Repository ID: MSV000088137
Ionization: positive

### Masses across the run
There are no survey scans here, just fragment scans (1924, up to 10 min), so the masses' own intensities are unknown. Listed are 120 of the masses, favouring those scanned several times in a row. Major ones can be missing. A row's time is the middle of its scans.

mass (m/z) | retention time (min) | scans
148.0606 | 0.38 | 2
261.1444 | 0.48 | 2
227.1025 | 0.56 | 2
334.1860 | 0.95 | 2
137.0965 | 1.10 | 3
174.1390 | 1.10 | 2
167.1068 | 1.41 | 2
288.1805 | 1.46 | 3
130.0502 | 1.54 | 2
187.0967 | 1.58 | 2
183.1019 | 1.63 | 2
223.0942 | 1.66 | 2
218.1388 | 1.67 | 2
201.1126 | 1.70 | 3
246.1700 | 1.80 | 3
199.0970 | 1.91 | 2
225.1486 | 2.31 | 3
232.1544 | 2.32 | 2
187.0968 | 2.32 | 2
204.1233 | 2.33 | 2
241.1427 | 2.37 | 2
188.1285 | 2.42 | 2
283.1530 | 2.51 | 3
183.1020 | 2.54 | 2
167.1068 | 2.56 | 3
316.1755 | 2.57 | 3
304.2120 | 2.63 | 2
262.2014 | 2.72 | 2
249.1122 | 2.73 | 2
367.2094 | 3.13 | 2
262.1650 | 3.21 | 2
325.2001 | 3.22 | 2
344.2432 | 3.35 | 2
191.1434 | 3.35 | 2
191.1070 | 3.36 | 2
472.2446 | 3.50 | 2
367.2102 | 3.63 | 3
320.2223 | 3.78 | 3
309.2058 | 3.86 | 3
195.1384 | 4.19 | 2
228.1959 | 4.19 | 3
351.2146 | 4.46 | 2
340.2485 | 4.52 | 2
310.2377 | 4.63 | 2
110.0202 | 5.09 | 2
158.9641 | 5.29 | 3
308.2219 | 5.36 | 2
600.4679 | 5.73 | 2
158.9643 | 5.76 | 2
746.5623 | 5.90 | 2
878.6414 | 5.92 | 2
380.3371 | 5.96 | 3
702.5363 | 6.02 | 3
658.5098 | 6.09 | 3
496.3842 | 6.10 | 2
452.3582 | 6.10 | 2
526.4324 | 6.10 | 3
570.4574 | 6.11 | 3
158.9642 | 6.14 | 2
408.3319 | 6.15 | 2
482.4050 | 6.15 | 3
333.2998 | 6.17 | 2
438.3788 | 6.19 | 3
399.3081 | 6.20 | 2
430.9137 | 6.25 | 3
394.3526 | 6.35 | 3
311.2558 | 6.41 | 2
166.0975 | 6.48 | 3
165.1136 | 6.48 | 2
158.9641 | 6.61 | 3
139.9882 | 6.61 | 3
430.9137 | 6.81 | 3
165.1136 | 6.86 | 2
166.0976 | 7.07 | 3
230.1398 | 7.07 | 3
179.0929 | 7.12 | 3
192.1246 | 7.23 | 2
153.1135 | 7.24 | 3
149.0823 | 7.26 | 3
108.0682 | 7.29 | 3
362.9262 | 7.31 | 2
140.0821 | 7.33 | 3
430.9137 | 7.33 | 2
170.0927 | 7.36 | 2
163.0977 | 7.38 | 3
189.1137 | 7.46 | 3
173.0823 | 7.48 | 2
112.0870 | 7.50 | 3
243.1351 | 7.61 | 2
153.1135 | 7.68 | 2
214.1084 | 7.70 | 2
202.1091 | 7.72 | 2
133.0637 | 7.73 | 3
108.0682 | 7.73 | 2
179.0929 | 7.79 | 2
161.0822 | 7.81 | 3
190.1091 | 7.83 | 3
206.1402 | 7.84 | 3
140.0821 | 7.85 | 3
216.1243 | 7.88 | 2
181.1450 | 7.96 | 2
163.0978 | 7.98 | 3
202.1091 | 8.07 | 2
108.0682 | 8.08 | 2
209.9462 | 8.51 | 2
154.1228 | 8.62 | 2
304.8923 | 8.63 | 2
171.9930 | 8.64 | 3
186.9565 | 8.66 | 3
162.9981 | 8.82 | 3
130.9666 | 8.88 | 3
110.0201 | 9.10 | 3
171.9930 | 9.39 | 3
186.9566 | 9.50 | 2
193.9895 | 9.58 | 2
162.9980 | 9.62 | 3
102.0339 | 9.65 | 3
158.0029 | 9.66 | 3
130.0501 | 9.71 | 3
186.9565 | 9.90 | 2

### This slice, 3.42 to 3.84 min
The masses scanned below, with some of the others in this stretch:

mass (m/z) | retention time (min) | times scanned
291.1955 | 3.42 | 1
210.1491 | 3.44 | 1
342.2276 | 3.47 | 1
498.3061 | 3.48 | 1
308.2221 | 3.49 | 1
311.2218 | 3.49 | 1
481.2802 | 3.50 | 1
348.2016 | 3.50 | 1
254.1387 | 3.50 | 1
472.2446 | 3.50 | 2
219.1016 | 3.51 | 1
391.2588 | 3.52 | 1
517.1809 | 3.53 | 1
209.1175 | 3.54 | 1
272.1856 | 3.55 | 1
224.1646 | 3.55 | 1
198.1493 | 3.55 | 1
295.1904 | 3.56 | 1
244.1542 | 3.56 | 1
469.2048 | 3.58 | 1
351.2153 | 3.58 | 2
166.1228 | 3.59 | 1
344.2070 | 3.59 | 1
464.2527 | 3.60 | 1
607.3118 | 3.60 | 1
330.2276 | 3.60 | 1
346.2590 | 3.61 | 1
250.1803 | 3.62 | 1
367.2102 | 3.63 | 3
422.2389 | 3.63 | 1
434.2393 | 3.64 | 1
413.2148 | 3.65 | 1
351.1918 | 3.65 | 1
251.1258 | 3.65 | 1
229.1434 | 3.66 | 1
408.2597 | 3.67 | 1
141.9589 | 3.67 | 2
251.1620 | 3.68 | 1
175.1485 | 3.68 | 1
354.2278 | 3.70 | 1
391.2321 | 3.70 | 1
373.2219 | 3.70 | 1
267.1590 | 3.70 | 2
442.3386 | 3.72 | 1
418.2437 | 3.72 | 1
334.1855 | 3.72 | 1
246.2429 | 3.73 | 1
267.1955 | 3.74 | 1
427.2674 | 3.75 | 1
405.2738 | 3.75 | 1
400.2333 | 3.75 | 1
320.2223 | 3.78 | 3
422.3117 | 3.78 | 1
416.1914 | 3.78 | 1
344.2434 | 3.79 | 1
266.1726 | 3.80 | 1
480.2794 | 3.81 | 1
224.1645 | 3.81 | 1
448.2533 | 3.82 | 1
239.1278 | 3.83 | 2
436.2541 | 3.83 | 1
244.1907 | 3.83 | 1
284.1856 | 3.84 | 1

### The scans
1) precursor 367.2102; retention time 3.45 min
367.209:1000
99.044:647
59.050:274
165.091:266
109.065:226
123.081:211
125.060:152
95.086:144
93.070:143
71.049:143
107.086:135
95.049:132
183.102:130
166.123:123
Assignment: Small ions: 166.123 C10H16NO+, 125.060 C7H9O2+, 123.081 C8H11O+, 109.065 C7H9O+, 107.086 C8H11+, 99.044 C5H7O2+, 95.086 C7H11+, 95.049 C6H7O+, 93.070 C7H9+, 71.049 C4H7O+, 59.050 C3H7O+.

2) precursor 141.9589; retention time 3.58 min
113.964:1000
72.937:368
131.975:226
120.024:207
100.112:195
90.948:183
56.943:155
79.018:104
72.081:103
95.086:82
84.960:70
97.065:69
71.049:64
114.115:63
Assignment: Reads as inorganic or metal-containing ion. Confidence 0.80.

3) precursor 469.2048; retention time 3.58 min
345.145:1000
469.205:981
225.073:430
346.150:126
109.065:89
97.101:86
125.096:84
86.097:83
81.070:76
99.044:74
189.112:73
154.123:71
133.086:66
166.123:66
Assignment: Tentative composition C21H34NaO10+. Another ion of the same compound would help confirm this.

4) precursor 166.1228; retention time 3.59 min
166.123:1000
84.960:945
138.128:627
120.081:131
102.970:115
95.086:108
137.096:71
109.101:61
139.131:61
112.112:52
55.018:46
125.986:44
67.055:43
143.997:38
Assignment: Tentative composition C10H16NO+. Possibly formed in the source.

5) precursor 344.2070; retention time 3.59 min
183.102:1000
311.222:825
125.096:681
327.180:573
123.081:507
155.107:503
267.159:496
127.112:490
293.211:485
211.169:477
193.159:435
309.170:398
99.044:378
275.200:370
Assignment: The ion is C17H30NO6+. Confidence 0.94.
Peak assignments:
- 99.044 C5H7O2+
- 123.081 C8H11O+
- 125.096 C8H13O+
- 127.112 C8H15O+
- 155.107 C9H15O2+
- 183.102 C10H15O3+
- 193.159 C13H21O+
- 211.169 C13H23O2+
- 267.159 C15H23O4+ loss of C2H7NO2
- 309.170 C17H25O5+ loss of H2O + NH3
- 327.180 C17H27O6+ loss of NH3

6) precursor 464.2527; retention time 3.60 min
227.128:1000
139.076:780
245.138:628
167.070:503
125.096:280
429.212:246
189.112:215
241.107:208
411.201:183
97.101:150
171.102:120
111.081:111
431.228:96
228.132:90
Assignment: Small ions: 171.102 C9H15O3+, 125.096 C8H13O+, 111.081 C7H11O+, 97.101 C7H13+.

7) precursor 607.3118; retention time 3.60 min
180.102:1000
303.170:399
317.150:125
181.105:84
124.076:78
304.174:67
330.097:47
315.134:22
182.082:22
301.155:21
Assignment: Likely formula C33H42N4O7 ([M+H]+, ion C33H43N4O7+). Confidence 0.71.
Peak assignments:
- 124.076 C7H10NO+
- 180.102 C10H14NO2+
- 303.170 C17H23N2O3+
- 317.150 C17H21N2O4+
- 330.097 C17H16NO6+

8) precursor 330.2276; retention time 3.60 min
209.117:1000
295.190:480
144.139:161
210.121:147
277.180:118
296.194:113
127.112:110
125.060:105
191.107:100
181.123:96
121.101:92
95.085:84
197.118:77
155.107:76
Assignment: Likely formula C17H28O5 ([M+NH4]+, ion C17H32NO5+). Some main peaks are unassigned, so the spectrum may be mixed.

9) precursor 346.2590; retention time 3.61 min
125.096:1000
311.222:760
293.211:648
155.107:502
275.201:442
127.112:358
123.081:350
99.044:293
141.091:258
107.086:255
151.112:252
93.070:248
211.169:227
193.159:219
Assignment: Likely formula C18H32O5 ([M+NH4]+, ion C18H36NO5+). Confidence 0.89.
Peak assignments:
- 93.070 C7H9+
- 99.044 C5H7O2+
- 107.086 C8H11+
- 123.081 C8H11O+
- 125.096 C8H13O+
- 127.112 C8H15O+
- 141.091 C8H13O2+
- 151.112 C10H15O+
- 155.107 C9H15O2+
- 211.169 C13H23O2+
- 275.201 C18H27O2+
- 293.211 C18H29O3+ loss of 2 H2O + NH3
- 311.222 C18H31O4+ loss of H2O + NH3

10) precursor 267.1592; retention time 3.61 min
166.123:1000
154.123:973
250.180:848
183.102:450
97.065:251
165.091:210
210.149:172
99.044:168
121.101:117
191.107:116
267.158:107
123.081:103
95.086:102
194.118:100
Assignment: The ion is C15H23O4+. Some main peaks are unassigned, so the spectrum may be mixed.

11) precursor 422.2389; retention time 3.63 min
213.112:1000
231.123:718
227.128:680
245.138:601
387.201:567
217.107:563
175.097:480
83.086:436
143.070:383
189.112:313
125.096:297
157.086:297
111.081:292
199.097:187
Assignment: Tentative composition C19H36NO9+.
Peak assignments:
- 83.086 C6H11+
- 111.081 C7H11O+
- 125.096 C8H13O+
- 143.070 C7H11O3+
- 157.086 C8H13O3+
- 175.097 C8H15O4+
- 189.112 C9H17O4+
- 199.097 C10H15O4+
- 213.112 C11H17O4+
- 217.107 C10H17O5+
- 227.128 C12H19O4+
- 231.123 C11H19O5+
- 245.138 C12H21O5+
- 387.201 C19H31O8+ loss of H2O + NH3

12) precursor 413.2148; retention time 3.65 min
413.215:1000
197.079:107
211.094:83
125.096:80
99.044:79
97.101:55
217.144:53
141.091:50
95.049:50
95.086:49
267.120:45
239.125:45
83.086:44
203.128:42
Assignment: Likely formula C19H34O8 ([M+Na]+, ion C19H34NaO8+). Confidence 0.79.
Peak assignments:
- 83.086 C6H11+
- 95.049 C6H7O+
- 95.086 C7H11+
- 97.101 C7H13+
- 99.044 C5H7O2+
- 125.096 C8H13O+
- 141.091 C8H13O2+
- 197.079 C8H14NaO4+
- 203.128 C10H19O4+
- 211.094 C9H16NaO4+
- 217.144 C11H21O4+
- 239.125 C11H20NaO4+
- 267.120 C12H20NaO5+
- 413.215 C19H34NaO8+ (precursor)

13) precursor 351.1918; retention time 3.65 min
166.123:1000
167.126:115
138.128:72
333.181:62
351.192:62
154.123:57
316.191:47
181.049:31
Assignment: Tentative composition C18H27N2O5+. Confidence 0.63.
Peak assignments:
- 138.128 C9H16N+
- 154.123 C9H16NO+
- 166.123 C10H16NO+
- 333.181 C18H25N2O4+ loss of H2O
- 351.192 C18H27N2O5+ (precursor)

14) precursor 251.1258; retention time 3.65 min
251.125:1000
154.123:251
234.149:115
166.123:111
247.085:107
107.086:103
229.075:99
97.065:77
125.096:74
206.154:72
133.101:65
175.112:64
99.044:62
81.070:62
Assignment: The ion is C12H20NaO4+. Another ion of the same compound would help confirm this. Confidence 0.97.
Peak assignments:
- 81.070 C6H9+
- 97.065 C6H9O+
- 99.044 C5H7O2+
- 107.086 C8H11+
- 125.096 C8H13O+
- 133.101 C10H13+
- 175.112 C12H15O+
- 251.125 C12H20NaO4+ (precursor)

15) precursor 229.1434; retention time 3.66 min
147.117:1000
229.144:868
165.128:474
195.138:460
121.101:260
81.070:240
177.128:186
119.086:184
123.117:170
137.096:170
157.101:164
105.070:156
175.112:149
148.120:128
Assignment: C12H20O4, [M+H]+: FA 12:2;O2 or an isomer (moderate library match). The places of the oxygens and of any double bond are not determined.
Peak assignments:
- 81.070 C6H9+
- 105.070 C8H9+
- 119.086 C9H11+
- 121.101 C9H13+
- 123.117 C9H15+
- 147.117 C11H15+
- 157.101 C12H13+
- 165.128 C11H17O+ loss of CH2O2 + H2O
- 175.112 C12H15O+ loss of 3 H2O
- 229.144 C12H21O4+ (precursor)

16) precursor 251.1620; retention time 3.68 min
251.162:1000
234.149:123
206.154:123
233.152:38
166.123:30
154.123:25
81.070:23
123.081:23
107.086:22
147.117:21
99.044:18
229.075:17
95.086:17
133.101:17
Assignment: Tentative composition C13H24NaO3+. A better scan would help confirm this.

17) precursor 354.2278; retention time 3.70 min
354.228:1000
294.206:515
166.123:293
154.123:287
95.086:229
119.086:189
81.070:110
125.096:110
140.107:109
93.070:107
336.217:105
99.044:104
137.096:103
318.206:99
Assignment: The ion is C19H32NO5+. Confidence 0.94.
Peak assignments:
- 81.070 C6H9+
- 93.070 C7H9+
- 95.086 C7H11+
- 99.044 C5H7O2+
- 119.086 C9H11+
- 125.096 C8H13O+
- 137.096 C9H13O+
- 140.107 C8H14NO+
- 154.123 C9H16NO+
- 166.123 C10H16NO+
- 294.206 C17H28NO3+ loss of C2H4O2
- 318.206 C19H28NO3+ loss of 2 H2O
- 336.217 C19H30NO4+ loss of H2O
- 354.228 C19H32NO5+ (precursor)

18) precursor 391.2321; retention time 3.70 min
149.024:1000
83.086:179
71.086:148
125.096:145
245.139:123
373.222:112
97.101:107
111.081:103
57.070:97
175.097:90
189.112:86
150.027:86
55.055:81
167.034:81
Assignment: Elutes with scan 12, and the two masses fit one molecule, C19H34O8, as [M+Na]+ there and [M+H]+ here. The ion is then C19H35O8+.
Peak assignments:
- 55.055 C4H7+
- 57.070 C4H9+
- 71.086 C5H11+
- 83.086 C6H11+
- 97.101 C7H13+
- 111.081 C7H11O+
- 125.096 C8H13O+
- 149.024 C8H5O3+
- 167.034 C8H7O4+
- 175.097 C8H15O4+
- 189.112 C9H17O4+
- 245.139 C12H21O5+
- 373.222 C19H33O7+ loss of H2O

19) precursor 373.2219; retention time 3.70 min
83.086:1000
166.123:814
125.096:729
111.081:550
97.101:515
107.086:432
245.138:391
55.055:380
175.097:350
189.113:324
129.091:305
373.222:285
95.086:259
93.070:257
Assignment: Likely formula C19H32O7 ([M+H]+, ion C19H33O7+). Confidence 0.78.
Peak assignments:
- 55.055 C4H7+
- 83.086 C6H11+
- 93.070 C7H9+
- 95.086 C7H11+
- 97.101 C7H13+
- 107.086 C8H11+
- 111.081 C7H11O+
- 125.096 C8H13O+
- 129.091 C7H13O2+
- 175.097 C8H15O4+
- 189.113 C9H17O4+
- 245.138 C12H21O5+
- 373.222 C19H33O7+ (precursor)

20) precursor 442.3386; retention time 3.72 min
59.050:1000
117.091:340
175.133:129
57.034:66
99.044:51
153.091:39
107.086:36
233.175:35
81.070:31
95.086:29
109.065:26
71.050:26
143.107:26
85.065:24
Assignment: Tentatively PPG (7), CC(O)COC(C)COC(C)COC(C)COC(C)COC(C)COC(C)CO (C21H44O8, [M+NH4]+). Confidence 0.70. Likely class: Organooxygen compounds.
Chance of each structure for C21H44O8 [M+NH4]+:
- 0.70 PPG (7), CC(O)COC(C)COC(C)COC(C)COC(C)COC(C)COC(C)CO
- 0.05 CC(O)COCC(C)OCC(C)OCC(C)OCC(C)OCC(C)OCC(C)O
- 0.25 other
Peak assignments:
- 57.034 C3H5O+
- 59.050 C3H7O+
- 99.044 C5H7O2+
- 117.091 C6H13O2+
- 175.133 C9H19O3+

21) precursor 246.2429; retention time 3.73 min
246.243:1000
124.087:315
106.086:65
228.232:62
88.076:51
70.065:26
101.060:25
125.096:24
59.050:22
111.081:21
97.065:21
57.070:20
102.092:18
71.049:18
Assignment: The ion is C14H32NO2+.

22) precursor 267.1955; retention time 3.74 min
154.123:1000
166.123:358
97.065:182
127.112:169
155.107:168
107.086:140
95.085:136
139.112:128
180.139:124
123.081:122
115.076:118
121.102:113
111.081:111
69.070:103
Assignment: Tentative composition C16H27O3+. Confidence 0.87.
Peak assignments:
- 69.070 C5H9+
- 95.085 C7H11+
- 97.065 C6H9O+
- 107.086 C8H11+
- 111.081 C7H11O+
- 115.076 C6H11O2+
- 121.102 C9H13+
- 123.081 C8H11O+
- 127.112 C8H15O+
- 139.112 C9H15O+
- 155.107 C9H15O2+

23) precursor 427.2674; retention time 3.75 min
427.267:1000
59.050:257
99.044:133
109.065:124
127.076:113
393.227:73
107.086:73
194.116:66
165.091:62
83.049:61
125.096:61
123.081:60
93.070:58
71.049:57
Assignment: Probably MG 18:1;O3, C21H40O7, as [M+Na]+. Another ion of the same compound would help confirm this. Confidence 0.74.
Peak assignments:
- 59.050 C3H7O+
- 71.049 C4H7O+
- 83.049 C5H7O+
- 93.070 C7H9+
- 99.044 C5H7O2+
- 107.086 C8H11+
- 109.065 C7H9O+
- 123.081 C8H11O+
- 125.096 C8H13O+
- 127.076 C7H11O2+
- 165.091 C10H13O2+
- 427.267 C21H40NaO7+ (precursor)

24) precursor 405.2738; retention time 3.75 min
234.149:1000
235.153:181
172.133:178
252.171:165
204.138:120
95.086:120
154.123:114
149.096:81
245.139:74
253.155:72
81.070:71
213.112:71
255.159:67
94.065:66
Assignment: Small ions: 172.133 C9H18NO2+, 154.123 C9H16NO+, 149.096 C10H13O+, 95.086 C7H11+, 94.065 C6H8N+, 81.070 C6H9+. Ranked ion formulas (unconfirmed): C23H37N2O4+ 0.08.

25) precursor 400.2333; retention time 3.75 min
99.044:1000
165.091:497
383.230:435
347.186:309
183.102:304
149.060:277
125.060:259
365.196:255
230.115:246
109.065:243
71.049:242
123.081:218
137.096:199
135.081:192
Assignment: The ion is C20H34NO7+. Confidence 0.93.
Peak assignments:
- 71.049 C4H7O+
- 99.044 C5H7O2+
- 109.065 C7H9O+
- 123.081 C8H11O+
- 125.060 C7H9O2+
- 135.081 C9H11O+
- 137.096 C9H13O+
- 149.060 C9H9O2+
- 165.091 C10H13O2+
- 183.102 C10H15O3+
- 347.186 C20H27O5+ loss of 2 H2O + NH3
- 365.196 C20H29O6+ loss of H2O + NH3
- 383.230 C20H33NO6+•

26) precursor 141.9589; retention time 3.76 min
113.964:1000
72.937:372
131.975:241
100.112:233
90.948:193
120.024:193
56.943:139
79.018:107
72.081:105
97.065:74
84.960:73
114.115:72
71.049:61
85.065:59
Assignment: Reads as inorganic or metal-containing ion. Confidence 0.80.

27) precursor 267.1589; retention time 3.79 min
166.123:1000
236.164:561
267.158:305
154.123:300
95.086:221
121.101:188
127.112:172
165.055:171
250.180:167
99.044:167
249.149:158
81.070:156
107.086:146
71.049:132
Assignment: Likely formula C15H22O4 ([M+H]+, ion C15H23O4+). Confidence 0.71.
Chance of each structure for C15H22O4 [M+H]+:
- 0.38 CC1=COC2OC3(C)CCC4C(C)CCC1C24OO3
- 0.62 other
Peak assignments:
- 71.049 C4H7O+
- 81.070 C6H9+
- 95.086 C7H11+
- 99.044 C5H7O2+
- 107.086 C8H11+
- 121.101 C9H13+
- 127.112 C8H15O+
- 165.055 C9H9O3+
- 249.149 C15H21O3+ loss of H2O
- 267.158 C15H23O4+ (precursor)

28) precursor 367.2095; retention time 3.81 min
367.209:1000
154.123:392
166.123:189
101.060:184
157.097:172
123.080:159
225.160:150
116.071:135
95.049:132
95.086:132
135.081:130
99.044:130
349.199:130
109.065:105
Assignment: Precursor loses H2O to 349.199. Small ions: 157.097 C7H13N2O2+, 154.123 C9H16NO+, 135.081 C9H11O+, 123.080 C8H11O+, 116.071 C5H10NO2+, 109.065 C7H9O+, 101.060 C5H9O2+, 99.044 C5H7O2+, 95.086 C7H11+, 95.049 C6H7O+. Ranked ion formulas (unconfirmed): C16H27N6O4+ 0.24.

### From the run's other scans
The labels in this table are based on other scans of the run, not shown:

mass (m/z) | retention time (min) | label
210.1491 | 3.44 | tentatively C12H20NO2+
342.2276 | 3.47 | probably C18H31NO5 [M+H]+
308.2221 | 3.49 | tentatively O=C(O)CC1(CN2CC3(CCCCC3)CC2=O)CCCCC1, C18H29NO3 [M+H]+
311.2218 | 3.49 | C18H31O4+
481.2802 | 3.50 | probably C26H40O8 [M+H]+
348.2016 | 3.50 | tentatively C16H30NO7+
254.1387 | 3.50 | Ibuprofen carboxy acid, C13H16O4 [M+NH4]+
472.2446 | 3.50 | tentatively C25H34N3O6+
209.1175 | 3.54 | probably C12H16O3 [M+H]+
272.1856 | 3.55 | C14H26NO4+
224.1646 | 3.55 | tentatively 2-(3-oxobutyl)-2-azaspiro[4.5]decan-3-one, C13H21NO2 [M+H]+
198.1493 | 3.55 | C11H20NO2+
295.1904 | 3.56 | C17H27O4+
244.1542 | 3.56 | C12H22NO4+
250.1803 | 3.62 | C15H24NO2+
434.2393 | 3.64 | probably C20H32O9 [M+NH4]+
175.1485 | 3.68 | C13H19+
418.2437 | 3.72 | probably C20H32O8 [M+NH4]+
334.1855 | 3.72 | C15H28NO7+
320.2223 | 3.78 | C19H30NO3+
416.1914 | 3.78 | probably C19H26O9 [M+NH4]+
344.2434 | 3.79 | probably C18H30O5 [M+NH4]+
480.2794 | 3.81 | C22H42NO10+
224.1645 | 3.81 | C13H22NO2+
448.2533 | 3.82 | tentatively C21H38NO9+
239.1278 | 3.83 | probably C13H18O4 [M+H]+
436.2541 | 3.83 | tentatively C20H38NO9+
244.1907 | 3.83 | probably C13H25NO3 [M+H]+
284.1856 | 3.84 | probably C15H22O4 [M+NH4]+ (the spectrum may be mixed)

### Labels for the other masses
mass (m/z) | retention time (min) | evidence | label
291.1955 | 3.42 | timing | probably [M+H-NH3]+ of the molecule that gives 308.2221 (tentatively O=C(O)CC1(CN2CC3(CCCCC3)CC2=O)CCCCC1)
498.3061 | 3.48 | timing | probably [M+NH4]+ of the molecule that gives 481.2802 (C26H40O8)
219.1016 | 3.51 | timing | probably [M+H-H2O]+ of the molecule that gives 254.1387 (Ibuprofen carboxy acid)
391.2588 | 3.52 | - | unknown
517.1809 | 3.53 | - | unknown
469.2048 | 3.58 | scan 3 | tentatively C21H34NaO10+
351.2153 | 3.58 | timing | probably [M+Na]+ of the molecule that gives 346.2590 (C18H32O5)
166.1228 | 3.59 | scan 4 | tentatively C10H16NO+
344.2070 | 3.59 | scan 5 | C17H30NO6+
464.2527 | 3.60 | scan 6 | unknown
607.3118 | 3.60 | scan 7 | probably C33H42N4O7 [M+H]+
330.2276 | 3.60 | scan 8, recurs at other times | probably C17H28O5 [M+NH4]+ (the spectrum may be mixed) (perhaps background, or a peak's tail)
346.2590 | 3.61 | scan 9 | probably C18H32O5 [M+NH4]+
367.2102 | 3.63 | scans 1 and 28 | unknown
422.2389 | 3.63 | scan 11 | tentatively C19H36NO9+
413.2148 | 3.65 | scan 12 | probably C19H34O8 [M+Na]+
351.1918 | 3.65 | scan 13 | tentatively C18H27N2O5+
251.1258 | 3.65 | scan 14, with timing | probably [M+Na]+ of the molecule that gives 229.1434 (tentatively FA 12:2;O2 or an isomer)
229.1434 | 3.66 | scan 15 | tentatively FA 12:2;O2 or an isomer, C12H20O4 [M+H]+
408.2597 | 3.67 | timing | probably [M+NH4]+ of the molecule that gives 413.2148 (C19H34O8)
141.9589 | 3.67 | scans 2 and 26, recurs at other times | probably an inorganic or metal-containing ion (perhaps background, or a peak's tail)
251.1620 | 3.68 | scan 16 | tentatively C13H24NaO3+
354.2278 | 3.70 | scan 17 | C19H32NO5+
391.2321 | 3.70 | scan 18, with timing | probably [M+H]+ of the molecule that gives 413.2148 (C19H34O8)
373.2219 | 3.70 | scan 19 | probably C19H32O7 [M+H]+
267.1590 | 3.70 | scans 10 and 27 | probably C15H22O4 [M+H]+
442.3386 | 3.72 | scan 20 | tentatively PPG (7), C21H44O8 [M+NH4]+, usually a lab contaminant
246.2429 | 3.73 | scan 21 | probably C14H32NO2+
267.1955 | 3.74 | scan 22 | tentatively C16H27O3+
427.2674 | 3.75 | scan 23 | likely MG 18:1;O3, C21H40O7 [M+Na]+
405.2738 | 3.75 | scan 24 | unknown
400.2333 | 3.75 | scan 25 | C20H34NO7+
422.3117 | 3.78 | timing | probably [M+NH4]+ of the molecule that gives 427.2674 (likely MG 18:1;O3)
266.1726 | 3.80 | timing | probably [M+Na]+ of the molecule that gives 244.1907 (C13H25NO3)

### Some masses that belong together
- At 3.49 min, 2 masses probably come from one molecule, tentatively O=C(O)CC1(CN2CC3(CCCCC3)CC2=O)CCCCC1 (C18H29NO3): 308.2221 [M+H]+ and 291.1955 [M+H-NH3]+.
- At 3.50 min, 2 masses probably come from one molecule, C26H40O8: 481.2802 [M+H]+ and 498.3061 [M+NH4]+.
- At 3.50 min, 2 masses probably come from one molecule, Ibuprofen carboxy acid (C13H16O4): 254.1387 [M+NH4]+ and 219.1016 [M+H-H2O]+.
- At 3.61 min, 2 masses probably come from one molecule, C18H32O5: 346.2590 [M+NH4]+ and 351.2153 [M+Na]+.
- At 3.65 min, 3 masses probably come from one molecule, C19H34O8: 413.2148 [M+Na]+, 391.2321 [M+H]+ and 408.2597 [M+NH4]+.
- At 3.66 min, 2 masses probably come from one molecule, tentatively FA 12:2;O2 or an isomer (C12H20O4): 229.1434 [M+H]+ and 251.1258 [M+Na]+.
- At 3.75 min, 2 masses probably come from one molecule, likely MG 18:1;O3 (C21H40O7): 427.2674 [M+Na]+ and 422.3117 [M+NH4]+.
- At 3.83 min, 2 masses probably come from one molecule, C13H25NO3: 244.1907 [M+H]+ and 266.1726 [M+Na]+.